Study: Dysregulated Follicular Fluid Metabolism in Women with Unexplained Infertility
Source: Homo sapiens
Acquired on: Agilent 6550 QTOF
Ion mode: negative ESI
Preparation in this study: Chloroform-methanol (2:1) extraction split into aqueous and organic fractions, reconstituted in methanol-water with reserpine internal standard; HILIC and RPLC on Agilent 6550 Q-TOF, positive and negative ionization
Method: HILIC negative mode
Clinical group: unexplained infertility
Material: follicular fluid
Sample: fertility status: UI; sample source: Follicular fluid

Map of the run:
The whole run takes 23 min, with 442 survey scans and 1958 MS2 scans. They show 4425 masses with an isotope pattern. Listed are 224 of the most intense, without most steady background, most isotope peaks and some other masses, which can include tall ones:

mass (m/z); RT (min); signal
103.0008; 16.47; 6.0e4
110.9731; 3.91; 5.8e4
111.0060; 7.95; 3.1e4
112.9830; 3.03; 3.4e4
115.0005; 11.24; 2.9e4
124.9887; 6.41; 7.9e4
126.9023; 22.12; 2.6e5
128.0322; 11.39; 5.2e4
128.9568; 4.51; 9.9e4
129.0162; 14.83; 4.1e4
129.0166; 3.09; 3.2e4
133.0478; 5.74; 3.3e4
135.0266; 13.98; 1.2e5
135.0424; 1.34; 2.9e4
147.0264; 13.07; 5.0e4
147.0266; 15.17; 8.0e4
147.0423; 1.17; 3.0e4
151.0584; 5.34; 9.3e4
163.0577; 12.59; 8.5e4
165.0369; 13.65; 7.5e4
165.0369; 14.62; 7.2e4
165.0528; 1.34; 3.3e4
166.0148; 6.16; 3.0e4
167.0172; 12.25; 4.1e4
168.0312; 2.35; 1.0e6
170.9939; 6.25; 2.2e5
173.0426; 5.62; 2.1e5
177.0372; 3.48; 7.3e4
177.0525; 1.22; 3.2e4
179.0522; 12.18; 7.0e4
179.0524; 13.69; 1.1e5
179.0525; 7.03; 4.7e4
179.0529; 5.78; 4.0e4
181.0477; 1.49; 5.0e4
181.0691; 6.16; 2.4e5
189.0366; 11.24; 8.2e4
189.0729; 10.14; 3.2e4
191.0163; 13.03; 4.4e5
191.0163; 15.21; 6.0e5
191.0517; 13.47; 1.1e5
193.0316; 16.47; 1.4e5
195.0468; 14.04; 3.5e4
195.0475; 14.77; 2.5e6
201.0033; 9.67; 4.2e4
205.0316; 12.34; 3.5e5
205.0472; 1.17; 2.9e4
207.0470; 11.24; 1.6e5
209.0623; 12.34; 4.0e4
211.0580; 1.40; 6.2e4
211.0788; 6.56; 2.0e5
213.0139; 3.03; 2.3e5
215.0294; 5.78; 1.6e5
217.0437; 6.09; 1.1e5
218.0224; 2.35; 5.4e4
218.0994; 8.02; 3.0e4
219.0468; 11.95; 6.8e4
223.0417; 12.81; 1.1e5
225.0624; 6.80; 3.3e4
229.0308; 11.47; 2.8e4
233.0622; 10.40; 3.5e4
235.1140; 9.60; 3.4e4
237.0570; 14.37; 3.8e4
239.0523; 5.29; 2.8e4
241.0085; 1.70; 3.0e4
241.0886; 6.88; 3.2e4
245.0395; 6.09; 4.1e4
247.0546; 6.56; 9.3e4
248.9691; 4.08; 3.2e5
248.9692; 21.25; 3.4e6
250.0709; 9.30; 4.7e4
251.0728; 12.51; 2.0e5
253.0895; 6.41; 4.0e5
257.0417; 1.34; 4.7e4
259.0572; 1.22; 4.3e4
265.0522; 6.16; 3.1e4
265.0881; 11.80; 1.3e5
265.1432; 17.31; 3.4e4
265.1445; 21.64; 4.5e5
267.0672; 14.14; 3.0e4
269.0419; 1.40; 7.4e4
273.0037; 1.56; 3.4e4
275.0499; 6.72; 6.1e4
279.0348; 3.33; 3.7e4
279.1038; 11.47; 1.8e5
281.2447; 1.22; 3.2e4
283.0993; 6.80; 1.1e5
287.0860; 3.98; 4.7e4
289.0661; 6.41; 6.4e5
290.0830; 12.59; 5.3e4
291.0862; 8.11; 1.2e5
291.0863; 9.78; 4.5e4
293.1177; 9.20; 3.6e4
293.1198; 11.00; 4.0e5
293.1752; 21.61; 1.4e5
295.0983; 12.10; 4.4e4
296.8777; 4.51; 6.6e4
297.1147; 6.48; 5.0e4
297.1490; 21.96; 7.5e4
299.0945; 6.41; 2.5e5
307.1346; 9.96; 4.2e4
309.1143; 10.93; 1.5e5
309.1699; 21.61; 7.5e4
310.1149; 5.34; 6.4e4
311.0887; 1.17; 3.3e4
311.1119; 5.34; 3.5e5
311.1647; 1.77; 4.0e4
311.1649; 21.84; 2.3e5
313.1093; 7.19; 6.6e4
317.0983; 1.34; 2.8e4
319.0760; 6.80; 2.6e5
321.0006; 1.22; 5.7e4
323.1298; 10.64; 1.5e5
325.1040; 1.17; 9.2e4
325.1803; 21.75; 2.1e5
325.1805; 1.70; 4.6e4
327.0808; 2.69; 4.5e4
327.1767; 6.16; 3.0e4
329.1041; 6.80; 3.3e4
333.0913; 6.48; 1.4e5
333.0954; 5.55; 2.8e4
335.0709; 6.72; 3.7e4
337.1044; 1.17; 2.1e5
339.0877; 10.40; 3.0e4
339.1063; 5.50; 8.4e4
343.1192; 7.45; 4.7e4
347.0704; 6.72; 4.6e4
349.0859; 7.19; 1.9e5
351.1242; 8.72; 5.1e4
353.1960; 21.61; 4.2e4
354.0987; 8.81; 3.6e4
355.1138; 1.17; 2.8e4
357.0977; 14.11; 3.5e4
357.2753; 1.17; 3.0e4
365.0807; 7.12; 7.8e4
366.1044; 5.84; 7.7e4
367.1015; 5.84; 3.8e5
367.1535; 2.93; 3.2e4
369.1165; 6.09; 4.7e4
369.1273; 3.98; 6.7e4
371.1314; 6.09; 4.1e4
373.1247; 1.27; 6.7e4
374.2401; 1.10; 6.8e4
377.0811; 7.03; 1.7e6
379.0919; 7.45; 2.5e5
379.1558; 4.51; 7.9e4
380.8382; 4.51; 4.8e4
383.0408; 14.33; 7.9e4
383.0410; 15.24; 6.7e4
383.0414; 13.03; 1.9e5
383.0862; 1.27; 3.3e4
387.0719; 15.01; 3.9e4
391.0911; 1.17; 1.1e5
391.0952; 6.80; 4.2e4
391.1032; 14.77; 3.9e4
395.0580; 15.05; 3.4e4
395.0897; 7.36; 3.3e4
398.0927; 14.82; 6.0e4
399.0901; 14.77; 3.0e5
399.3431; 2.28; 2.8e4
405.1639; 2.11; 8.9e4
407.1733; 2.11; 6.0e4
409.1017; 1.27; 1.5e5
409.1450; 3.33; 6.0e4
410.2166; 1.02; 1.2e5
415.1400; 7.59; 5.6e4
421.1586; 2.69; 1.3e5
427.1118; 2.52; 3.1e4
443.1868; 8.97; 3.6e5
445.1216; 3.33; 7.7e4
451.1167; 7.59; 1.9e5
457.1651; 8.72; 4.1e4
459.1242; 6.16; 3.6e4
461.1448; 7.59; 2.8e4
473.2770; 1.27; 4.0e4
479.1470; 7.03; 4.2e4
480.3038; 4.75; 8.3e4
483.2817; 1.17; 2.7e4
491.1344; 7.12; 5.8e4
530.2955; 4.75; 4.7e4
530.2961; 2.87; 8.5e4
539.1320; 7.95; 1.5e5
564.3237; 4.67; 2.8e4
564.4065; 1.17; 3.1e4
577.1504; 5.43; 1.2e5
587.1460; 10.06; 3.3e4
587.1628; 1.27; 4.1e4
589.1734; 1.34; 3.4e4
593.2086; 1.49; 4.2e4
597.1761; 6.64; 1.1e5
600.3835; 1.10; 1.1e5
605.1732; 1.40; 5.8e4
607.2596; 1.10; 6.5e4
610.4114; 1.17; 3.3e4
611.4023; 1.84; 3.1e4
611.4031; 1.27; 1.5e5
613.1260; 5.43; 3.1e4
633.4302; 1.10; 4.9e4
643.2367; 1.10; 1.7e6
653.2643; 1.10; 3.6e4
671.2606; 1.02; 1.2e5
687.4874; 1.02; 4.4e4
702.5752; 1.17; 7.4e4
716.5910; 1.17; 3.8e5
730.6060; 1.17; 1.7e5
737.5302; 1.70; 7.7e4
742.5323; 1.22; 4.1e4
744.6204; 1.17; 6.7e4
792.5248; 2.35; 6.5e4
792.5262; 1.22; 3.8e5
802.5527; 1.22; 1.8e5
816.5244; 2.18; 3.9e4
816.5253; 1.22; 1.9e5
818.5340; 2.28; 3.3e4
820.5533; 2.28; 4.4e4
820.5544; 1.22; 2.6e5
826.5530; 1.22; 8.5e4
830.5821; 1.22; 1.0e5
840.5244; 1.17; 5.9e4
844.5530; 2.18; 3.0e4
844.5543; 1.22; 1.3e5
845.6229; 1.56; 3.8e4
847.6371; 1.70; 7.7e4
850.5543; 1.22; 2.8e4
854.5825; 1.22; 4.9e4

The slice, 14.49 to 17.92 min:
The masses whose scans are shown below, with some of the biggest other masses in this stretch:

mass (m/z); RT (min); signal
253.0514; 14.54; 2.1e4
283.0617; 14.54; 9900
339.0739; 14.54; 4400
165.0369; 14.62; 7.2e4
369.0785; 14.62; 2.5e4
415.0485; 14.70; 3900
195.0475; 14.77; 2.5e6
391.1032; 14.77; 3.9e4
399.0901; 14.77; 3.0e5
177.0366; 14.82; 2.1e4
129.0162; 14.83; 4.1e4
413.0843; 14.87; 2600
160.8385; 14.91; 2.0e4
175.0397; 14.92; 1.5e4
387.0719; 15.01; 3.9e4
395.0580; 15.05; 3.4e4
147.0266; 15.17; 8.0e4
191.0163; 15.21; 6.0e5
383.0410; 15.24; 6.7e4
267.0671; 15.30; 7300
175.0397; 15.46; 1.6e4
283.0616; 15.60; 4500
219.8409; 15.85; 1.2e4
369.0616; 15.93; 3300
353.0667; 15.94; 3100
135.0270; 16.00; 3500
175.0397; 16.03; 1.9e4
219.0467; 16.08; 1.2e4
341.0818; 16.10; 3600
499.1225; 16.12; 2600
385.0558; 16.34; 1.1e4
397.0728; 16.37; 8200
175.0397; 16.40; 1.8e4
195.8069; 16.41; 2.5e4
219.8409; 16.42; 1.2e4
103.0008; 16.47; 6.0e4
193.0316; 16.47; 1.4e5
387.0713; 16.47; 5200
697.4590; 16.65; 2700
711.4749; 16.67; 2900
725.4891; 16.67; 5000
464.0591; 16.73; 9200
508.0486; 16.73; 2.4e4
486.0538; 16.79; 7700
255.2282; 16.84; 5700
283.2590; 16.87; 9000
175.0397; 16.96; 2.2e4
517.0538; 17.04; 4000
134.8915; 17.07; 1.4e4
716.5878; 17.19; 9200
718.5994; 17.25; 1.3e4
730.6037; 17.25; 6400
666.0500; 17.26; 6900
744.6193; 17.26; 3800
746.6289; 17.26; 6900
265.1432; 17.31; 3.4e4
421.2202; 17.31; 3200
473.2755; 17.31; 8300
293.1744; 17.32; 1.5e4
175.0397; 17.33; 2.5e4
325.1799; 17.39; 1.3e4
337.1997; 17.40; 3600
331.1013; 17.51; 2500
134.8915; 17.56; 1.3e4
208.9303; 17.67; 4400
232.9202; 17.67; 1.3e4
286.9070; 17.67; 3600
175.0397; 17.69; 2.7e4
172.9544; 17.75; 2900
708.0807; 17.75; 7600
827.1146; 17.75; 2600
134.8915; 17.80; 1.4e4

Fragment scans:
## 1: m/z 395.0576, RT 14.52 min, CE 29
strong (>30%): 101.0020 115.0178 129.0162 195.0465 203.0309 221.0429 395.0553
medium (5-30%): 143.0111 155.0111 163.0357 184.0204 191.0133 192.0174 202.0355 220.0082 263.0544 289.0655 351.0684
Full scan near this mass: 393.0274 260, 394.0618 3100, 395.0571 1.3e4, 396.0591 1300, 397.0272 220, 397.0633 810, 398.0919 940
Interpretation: Mass differences fit CO2 to 351.0684. No formula scored well. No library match.

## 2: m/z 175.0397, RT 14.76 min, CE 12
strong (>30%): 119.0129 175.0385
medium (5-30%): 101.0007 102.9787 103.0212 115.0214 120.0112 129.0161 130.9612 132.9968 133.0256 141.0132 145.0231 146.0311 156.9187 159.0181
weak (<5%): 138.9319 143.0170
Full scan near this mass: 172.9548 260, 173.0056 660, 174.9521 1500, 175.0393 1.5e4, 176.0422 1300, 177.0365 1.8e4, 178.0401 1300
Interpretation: Ion formula probably C10H7O3-. A better scan would help confirm this.

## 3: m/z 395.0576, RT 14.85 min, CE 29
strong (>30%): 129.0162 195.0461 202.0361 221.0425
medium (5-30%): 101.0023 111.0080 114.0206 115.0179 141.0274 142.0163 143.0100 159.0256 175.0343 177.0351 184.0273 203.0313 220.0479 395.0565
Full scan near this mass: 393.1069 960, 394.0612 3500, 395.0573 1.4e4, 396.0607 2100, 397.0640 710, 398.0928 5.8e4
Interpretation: Low-mass fragments fit 111.0080 C5H3O3-. No formula scored well. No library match.

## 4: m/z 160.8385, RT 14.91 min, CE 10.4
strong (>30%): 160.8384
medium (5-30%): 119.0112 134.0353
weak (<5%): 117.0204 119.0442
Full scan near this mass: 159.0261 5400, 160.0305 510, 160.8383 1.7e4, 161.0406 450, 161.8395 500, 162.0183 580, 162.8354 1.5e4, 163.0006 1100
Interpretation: Likely inorganic or metal-containing ion. A better scan would help confirm this.

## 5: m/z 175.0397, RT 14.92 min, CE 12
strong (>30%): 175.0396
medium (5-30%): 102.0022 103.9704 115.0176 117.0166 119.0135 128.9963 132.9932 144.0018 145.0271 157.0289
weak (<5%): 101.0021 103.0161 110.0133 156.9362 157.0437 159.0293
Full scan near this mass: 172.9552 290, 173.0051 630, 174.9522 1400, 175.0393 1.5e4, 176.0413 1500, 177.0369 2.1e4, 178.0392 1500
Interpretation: Ion formula probably C10H7O3-. A better scan would help confirm this.

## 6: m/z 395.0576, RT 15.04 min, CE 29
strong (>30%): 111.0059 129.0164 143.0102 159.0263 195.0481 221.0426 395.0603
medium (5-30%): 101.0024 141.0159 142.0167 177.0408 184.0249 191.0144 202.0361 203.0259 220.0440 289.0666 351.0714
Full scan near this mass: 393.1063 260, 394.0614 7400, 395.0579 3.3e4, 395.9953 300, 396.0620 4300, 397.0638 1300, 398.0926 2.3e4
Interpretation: Formula candidates: C11H16N4O10P- 0.36. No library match.

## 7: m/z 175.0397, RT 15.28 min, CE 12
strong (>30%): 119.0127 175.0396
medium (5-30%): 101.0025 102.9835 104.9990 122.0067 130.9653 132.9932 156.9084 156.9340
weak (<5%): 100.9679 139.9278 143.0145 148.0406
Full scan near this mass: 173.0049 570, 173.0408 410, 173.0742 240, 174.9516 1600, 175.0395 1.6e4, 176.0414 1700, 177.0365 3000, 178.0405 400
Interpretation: Probably not a sample metabolite as such: calcium adduct ion, CaC4H11N2O3-.

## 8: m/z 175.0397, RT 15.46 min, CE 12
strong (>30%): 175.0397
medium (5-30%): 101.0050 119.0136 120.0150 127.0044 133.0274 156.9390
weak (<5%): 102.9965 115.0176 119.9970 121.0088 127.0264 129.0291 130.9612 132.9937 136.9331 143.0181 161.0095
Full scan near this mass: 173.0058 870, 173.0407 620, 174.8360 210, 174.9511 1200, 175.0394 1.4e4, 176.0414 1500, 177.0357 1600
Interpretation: Ion formula probably C10H7O3-. A better scan would help confirm this.

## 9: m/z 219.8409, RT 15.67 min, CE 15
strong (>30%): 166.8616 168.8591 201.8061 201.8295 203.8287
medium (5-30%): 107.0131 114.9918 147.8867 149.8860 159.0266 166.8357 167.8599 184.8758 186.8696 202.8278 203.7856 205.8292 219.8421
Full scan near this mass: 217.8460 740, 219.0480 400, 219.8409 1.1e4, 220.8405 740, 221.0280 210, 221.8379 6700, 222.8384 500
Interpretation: Likely inorganic or metal-containing ion.

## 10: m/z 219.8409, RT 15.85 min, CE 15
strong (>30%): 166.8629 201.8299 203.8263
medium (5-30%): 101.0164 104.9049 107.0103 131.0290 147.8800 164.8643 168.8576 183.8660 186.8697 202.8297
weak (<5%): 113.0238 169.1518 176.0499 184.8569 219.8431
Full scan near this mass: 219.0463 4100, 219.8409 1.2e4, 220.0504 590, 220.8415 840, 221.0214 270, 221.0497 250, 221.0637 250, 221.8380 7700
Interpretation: Likely inorganic or metal-containing ion.

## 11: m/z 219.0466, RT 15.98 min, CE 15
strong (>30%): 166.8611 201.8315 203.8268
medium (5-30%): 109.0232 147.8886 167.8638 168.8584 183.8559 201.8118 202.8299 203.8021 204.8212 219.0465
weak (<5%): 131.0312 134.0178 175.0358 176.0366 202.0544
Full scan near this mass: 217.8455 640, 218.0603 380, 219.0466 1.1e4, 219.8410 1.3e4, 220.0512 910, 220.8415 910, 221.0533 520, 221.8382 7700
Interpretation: Likely inorganic or metal-containing ion.

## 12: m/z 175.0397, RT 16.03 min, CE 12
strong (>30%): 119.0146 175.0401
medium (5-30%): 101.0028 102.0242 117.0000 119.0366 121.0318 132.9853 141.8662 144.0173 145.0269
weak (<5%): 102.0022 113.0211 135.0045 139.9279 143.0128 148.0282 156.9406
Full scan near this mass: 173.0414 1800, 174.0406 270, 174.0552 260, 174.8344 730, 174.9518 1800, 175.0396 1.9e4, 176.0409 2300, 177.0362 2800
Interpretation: Composition C10H7O3-; not identified further. A better scan would help confirm this.

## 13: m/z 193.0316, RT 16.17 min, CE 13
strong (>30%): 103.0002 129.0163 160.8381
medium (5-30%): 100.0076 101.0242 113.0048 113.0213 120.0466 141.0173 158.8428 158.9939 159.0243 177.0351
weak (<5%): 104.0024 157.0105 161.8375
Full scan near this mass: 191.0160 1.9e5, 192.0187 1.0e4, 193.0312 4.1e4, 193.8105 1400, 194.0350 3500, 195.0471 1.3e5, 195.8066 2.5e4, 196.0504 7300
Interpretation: Mass differences fit CH2O2 + H2O to 129.0163. No formula scored well. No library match.

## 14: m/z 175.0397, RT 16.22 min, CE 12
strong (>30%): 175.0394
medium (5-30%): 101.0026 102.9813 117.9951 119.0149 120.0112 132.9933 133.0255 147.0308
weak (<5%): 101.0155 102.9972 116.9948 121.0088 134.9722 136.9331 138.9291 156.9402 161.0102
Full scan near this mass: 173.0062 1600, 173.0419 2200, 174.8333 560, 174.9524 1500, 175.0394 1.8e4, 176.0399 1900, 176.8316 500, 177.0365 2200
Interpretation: Composition C10H7O3-; not identified further. A better scan would help confirm this.

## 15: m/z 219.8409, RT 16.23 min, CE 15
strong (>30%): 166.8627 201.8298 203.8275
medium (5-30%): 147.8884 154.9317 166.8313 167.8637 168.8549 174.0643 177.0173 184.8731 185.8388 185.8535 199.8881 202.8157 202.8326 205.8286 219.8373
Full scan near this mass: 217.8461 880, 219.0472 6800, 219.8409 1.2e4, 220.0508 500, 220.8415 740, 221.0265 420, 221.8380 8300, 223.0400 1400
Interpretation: Likely inorganic or metal-containing ion.

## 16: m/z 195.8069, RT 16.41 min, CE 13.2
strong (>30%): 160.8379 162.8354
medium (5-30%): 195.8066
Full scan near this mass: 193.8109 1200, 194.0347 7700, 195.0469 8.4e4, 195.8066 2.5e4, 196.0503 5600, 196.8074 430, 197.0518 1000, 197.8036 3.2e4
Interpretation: Likely inorganic or metal-containing ion.

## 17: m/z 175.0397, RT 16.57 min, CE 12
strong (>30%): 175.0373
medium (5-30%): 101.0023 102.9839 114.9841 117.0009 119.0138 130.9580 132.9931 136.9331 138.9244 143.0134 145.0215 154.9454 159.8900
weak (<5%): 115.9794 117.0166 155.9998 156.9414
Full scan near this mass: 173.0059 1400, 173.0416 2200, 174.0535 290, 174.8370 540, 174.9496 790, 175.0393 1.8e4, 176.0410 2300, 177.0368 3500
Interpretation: Ion formula probably C10H7O3-. A better scan would help confirm this.

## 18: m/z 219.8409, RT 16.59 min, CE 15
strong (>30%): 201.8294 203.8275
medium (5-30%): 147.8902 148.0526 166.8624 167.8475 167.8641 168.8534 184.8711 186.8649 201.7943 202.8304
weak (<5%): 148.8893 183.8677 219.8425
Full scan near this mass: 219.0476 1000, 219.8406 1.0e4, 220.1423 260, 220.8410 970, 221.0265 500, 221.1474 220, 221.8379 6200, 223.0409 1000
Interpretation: Likely inorganic or metal-containing ion.

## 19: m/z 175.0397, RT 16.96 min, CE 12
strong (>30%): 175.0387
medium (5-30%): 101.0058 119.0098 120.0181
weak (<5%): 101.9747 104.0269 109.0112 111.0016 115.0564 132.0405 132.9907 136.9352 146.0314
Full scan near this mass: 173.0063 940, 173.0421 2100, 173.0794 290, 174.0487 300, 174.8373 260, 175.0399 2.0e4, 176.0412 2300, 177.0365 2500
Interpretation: Ion formula probably C10H7O3-. A better scan would help confirm this.

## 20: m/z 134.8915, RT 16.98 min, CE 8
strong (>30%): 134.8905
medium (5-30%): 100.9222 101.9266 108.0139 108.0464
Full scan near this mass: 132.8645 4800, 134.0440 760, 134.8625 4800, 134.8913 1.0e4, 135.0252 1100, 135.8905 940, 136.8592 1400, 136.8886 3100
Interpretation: Likely inorganic or metal-containing ion. A better scan would help confirm this.

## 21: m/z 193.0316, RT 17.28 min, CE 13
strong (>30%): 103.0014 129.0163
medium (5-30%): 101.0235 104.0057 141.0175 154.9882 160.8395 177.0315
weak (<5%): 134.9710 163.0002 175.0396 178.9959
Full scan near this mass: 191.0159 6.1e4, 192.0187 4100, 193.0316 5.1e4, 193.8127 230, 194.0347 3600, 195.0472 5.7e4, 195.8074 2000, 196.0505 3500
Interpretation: Mass differences fit CH2O2 + H2O to 129.0163. No formula scored well. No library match.

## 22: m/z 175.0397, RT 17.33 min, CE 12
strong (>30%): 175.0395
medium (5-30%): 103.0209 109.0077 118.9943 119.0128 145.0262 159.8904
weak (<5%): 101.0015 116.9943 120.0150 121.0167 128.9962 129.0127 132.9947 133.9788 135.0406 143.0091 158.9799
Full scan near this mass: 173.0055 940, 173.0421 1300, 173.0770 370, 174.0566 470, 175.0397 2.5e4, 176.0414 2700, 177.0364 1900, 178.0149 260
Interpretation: Ion formula probably C10H7O3-. A better scan would help confirm this.

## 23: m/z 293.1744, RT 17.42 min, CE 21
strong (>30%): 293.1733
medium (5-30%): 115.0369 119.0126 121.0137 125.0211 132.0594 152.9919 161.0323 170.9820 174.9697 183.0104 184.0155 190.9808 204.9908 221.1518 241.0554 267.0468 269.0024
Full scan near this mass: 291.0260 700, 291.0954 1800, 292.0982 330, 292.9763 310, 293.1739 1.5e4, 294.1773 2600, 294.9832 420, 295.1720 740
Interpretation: Ion formula probably C17H25O4-.

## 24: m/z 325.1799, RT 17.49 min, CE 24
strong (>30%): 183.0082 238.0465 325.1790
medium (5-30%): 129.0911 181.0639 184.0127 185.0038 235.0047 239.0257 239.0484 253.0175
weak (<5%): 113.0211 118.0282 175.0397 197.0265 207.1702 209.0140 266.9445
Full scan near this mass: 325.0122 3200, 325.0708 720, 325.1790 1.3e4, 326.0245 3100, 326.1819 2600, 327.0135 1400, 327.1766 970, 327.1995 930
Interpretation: Ion formula probably C21H25O3-. A better scan would help confirm this.

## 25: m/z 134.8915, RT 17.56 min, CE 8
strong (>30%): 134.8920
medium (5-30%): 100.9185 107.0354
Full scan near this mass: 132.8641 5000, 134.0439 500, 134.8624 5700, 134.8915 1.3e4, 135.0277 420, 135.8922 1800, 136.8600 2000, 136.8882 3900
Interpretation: Likely inorganic or metal-containing ion. A better scan would help confirm this.

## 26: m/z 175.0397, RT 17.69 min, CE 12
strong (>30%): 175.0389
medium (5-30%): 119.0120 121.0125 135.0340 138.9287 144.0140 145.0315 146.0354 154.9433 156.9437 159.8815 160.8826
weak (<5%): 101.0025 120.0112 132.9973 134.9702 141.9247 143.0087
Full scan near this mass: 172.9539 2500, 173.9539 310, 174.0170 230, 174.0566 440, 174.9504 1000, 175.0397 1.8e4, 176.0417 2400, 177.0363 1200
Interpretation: Ion formula probably C10H7O3-. A better scan would help confirm this.

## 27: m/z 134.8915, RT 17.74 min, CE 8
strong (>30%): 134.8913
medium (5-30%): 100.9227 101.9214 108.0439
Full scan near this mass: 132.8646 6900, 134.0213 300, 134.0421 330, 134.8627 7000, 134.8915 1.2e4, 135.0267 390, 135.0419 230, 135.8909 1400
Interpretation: Likely inorganic or metal-containing ion. A better scan would help confirm this.

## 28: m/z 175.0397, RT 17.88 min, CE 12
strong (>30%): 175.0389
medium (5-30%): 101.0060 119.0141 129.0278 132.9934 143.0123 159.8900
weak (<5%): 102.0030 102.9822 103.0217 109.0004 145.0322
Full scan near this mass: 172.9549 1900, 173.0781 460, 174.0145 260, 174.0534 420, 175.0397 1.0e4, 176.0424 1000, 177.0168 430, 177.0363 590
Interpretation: Probably not a sample metabolite as such: calcium adduct ion, CaC4H11N2O3-.

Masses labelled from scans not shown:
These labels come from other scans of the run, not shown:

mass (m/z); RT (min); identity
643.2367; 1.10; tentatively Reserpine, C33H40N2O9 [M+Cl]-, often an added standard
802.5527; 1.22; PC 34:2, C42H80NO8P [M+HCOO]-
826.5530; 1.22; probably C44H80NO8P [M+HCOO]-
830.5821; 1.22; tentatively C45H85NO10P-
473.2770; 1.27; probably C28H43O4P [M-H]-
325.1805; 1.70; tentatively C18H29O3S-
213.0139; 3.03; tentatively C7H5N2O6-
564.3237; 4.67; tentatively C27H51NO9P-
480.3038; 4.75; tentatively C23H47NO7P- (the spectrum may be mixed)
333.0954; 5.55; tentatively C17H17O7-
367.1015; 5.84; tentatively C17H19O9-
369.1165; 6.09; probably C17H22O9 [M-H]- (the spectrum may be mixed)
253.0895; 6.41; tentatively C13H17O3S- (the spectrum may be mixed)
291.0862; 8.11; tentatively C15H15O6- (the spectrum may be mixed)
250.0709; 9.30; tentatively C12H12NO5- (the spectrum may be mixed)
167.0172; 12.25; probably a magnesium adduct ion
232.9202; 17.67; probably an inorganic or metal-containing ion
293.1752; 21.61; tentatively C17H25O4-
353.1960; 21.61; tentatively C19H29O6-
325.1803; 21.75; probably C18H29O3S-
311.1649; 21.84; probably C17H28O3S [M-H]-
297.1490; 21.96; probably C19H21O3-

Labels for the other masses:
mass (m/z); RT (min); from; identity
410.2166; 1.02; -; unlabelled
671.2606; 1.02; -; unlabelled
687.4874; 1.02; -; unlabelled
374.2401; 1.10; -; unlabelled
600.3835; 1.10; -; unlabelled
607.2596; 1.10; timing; probably [M-H]- of the molecule that gives 643.2367 (tentatively Reserpine), often an added standard
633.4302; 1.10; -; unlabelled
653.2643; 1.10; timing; probably [M+HCOO]- of the molecule that gives 643.2367 (tentatively Reserpine), often an added standard
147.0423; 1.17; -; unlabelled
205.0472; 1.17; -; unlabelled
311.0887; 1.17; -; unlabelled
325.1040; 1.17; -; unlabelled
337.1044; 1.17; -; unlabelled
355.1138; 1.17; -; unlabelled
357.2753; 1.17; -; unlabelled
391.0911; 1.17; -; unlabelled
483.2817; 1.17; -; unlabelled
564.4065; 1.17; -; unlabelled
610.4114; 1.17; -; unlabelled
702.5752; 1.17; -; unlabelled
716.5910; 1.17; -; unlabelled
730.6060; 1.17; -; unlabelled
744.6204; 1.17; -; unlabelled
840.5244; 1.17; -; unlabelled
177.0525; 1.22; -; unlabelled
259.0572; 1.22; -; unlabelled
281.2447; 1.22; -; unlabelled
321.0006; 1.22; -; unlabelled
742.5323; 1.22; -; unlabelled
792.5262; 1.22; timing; probably [M+Cl]- of the molecule that gives 802.5527 (PC 34:2)
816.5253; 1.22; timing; probably [M+Cl]- of the molecule that gives 826.5530 (C44H80NO8P)
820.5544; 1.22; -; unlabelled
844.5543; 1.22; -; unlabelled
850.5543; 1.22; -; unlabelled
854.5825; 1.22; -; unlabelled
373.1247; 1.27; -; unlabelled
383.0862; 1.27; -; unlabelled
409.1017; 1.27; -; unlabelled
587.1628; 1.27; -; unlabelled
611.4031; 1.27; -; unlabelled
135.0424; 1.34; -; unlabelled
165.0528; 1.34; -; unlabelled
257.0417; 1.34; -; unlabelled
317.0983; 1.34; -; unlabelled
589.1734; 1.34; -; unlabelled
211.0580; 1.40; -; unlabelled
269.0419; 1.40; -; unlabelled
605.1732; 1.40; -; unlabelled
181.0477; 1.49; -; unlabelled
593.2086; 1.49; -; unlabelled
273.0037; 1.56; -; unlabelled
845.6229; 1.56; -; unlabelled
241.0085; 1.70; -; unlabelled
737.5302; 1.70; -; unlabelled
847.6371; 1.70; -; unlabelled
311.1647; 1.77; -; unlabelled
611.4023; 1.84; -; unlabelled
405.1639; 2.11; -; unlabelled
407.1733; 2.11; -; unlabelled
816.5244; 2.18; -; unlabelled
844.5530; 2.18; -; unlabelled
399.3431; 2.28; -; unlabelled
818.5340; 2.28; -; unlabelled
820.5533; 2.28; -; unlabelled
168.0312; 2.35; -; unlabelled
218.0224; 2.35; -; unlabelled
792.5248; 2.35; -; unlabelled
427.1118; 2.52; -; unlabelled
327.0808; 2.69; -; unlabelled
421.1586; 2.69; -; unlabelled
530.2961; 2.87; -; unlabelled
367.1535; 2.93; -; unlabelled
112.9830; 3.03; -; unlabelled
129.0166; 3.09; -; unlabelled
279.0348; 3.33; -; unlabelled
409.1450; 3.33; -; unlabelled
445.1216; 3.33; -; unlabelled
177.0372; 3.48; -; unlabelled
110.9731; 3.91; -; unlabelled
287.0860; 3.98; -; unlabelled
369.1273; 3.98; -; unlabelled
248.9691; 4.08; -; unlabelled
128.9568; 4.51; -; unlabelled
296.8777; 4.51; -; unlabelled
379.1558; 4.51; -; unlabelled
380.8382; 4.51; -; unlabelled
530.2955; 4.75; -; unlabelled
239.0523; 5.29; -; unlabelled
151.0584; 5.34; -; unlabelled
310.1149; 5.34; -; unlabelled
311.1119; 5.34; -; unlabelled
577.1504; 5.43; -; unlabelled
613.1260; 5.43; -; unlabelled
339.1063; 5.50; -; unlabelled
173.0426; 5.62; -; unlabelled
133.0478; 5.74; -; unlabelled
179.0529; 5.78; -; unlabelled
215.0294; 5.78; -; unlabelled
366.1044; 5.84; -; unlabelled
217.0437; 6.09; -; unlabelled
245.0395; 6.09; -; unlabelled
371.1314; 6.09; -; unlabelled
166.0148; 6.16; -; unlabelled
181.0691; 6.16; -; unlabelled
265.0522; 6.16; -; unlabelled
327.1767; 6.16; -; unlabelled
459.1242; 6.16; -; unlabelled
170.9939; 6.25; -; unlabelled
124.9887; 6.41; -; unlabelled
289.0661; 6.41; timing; probably [M+Cl]- of the molecule that gives 253.0895 (tentatively C13H18O3S)
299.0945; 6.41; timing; probably [M+HCOO]- of the molecule that gives 253.0895 (tentatively C13H18O3S)
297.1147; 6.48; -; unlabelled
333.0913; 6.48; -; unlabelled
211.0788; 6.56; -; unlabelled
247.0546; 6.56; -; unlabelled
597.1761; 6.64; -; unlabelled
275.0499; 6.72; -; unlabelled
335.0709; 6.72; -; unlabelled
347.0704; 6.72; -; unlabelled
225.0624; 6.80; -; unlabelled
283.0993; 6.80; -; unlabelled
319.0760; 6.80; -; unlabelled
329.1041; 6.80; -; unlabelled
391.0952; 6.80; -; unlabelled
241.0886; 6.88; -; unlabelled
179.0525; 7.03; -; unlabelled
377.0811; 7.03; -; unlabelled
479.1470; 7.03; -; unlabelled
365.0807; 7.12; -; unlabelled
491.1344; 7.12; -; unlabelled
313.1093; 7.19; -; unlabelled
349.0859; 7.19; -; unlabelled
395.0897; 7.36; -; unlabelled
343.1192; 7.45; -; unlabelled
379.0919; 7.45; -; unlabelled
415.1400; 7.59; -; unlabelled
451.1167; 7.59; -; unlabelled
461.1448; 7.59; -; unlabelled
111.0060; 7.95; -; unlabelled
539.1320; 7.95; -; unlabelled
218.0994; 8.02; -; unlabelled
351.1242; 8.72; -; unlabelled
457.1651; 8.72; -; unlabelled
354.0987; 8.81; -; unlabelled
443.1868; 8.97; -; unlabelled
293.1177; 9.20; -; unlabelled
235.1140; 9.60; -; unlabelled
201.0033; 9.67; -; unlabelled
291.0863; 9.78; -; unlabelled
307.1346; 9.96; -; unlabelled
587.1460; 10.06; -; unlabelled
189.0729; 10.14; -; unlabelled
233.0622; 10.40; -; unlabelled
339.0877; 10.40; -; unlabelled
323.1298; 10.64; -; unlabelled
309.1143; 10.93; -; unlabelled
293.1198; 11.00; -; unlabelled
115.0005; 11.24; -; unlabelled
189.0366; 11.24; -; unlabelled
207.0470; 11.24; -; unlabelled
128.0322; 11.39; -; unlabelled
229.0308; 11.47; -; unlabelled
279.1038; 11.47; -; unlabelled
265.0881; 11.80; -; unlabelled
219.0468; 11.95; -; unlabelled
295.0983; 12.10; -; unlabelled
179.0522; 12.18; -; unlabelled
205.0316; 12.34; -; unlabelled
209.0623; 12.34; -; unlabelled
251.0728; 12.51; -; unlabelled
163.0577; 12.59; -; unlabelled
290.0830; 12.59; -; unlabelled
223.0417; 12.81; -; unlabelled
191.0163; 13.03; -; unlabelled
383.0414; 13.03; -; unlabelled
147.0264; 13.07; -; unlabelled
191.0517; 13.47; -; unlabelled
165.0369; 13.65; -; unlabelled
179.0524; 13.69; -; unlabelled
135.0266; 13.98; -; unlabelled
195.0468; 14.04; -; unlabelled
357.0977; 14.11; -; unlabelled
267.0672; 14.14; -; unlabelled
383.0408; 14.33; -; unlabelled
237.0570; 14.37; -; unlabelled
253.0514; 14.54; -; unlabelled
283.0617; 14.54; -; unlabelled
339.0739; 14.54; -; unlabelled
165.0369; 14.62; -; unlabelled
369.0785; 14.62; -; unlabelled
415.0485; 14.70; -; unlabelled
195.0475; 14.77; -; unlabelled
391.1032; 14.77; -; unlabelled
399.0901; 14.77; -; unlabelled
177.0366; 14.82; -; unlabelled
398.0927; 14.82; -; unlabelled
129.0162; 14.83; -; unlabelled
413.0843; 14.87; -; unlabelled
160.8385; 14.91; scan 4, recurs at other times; probably an inorganic or metal-containing ion (perhaps background, or a peak's tail)
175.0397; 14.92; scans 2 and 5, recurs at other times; tentatively C10H7O3- (perhaps background, or a peak's tail)
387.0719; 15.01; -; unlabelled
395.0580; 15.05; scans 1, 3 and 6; unlabelled
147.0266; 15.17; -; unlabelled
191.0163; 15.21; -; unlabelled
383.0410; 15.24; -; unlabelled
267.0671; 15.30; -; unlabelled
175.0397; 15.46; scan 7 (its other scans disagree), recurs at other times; probably a calcium adduct ion (perhaps background, or a peak's tail)
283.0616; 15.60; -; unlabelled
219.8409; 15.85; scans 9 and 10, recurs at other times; probably an inorganic or metal-containing ion (perhaps background, or a peak's tail)
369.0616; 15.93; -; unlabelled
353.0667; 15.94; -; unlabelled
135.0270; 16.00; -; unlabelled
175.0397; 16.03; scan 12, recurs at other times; probably C10H7O3- (perhaps background, or a peak's tail)
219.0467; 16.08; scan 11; probably an inorganic or metal-containing ion
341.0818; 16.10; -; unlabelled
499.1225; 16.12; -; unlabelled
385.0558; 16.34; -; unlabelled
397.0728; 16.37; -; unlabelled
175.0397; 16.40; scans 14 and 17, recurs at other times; probably C10H7O3- (perhaps background, or a peak's tail)
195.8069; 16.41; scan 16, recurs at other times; probably an inorganic or metal-containing ion (perhaps background, or a peak's tail)
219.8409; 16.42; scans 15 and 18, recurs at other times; probably an inorganic or metal-containing ion (perhaps background, or a peak's tail)
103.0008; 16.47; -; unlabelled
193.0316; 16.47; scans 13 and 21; unlabelled
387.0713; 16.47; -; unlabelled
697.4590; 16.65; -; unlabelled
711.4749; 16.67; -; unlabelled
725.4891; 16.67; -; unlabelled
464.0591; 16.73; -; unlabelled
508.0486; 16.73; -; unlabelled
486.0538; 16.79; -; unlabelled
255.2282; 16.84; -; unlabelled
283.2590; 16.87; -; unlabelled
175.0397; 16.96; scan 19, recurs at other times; tentatively C10H7O3- (perhaps background, or a peak's tail)
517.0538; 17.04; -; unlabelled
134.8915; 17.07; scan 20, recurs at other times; probably an inorganic or metal-containing ion (perhaps background, or a peak's tail)
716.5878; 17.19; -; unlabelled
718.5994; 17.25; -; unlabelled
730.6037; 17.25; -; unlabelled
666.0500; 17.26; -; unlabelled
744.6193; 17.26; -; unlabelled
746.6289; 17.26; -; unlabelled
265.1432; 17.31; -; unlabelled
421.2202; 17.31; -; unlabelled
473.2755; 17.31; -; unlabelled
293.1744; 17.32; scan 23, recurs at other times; tentatively C17H25O4- (perhaps background, or a peak's tail)
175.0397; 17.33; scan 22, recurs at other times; tentatively C10H7O3- (perhaps background, or a peak's tail)
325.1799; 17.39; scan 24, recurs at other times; tentatively C21H25O3- (perhaps background, or a peak's tail)
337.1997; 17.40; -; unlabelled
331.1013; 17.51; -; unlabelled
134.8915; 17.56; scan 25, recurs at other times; probably an inorganic or metal-containing ion (perhaps background, or a peak's tail)
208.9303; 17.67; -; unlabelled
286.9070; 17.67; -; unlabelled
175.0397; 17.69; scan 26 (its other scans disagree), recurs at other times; tentatively C10H7O3- (perhaps background, or a peak's tail)
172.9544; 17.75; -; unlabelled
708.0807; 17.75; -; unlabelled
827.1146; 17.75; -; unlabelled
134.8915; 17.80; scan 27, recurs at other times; probably an inorganic or metal-containing ion (perhaps background, or a peak's tail)
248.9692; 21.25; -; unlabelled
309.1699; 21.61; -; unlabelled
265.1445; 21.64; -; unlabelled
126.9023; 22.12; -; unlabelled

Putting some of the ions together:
- At 1.10 min, 3 masses probably come from one molecule, tentatively Reserpine (C33H40N2O9), often an added standard: 643.2367 [M+Cl]-, 607.2596 [M-H]- and 653.2643 [M+HCOO]-.
- At 1.22 min, 2 masses probably come from one molecule, PC 34:2 (C42H80NO8P): 802.5527 [M+HCOO]- and 792.5262 [M+Cl]-.
- At 1.22 min, 2 masses probably come from one molecule, C44H80NO8P: 826.5530 [M+HCOO]- and 816.5253 [M+Cl]-.
- At 6.41 min, 3 masses probably come from one molecule, C13H18O3S: 253.0895 [M-H]-, 299.0945 [M+HCOO]- and 289.0661 [M+Cl]-.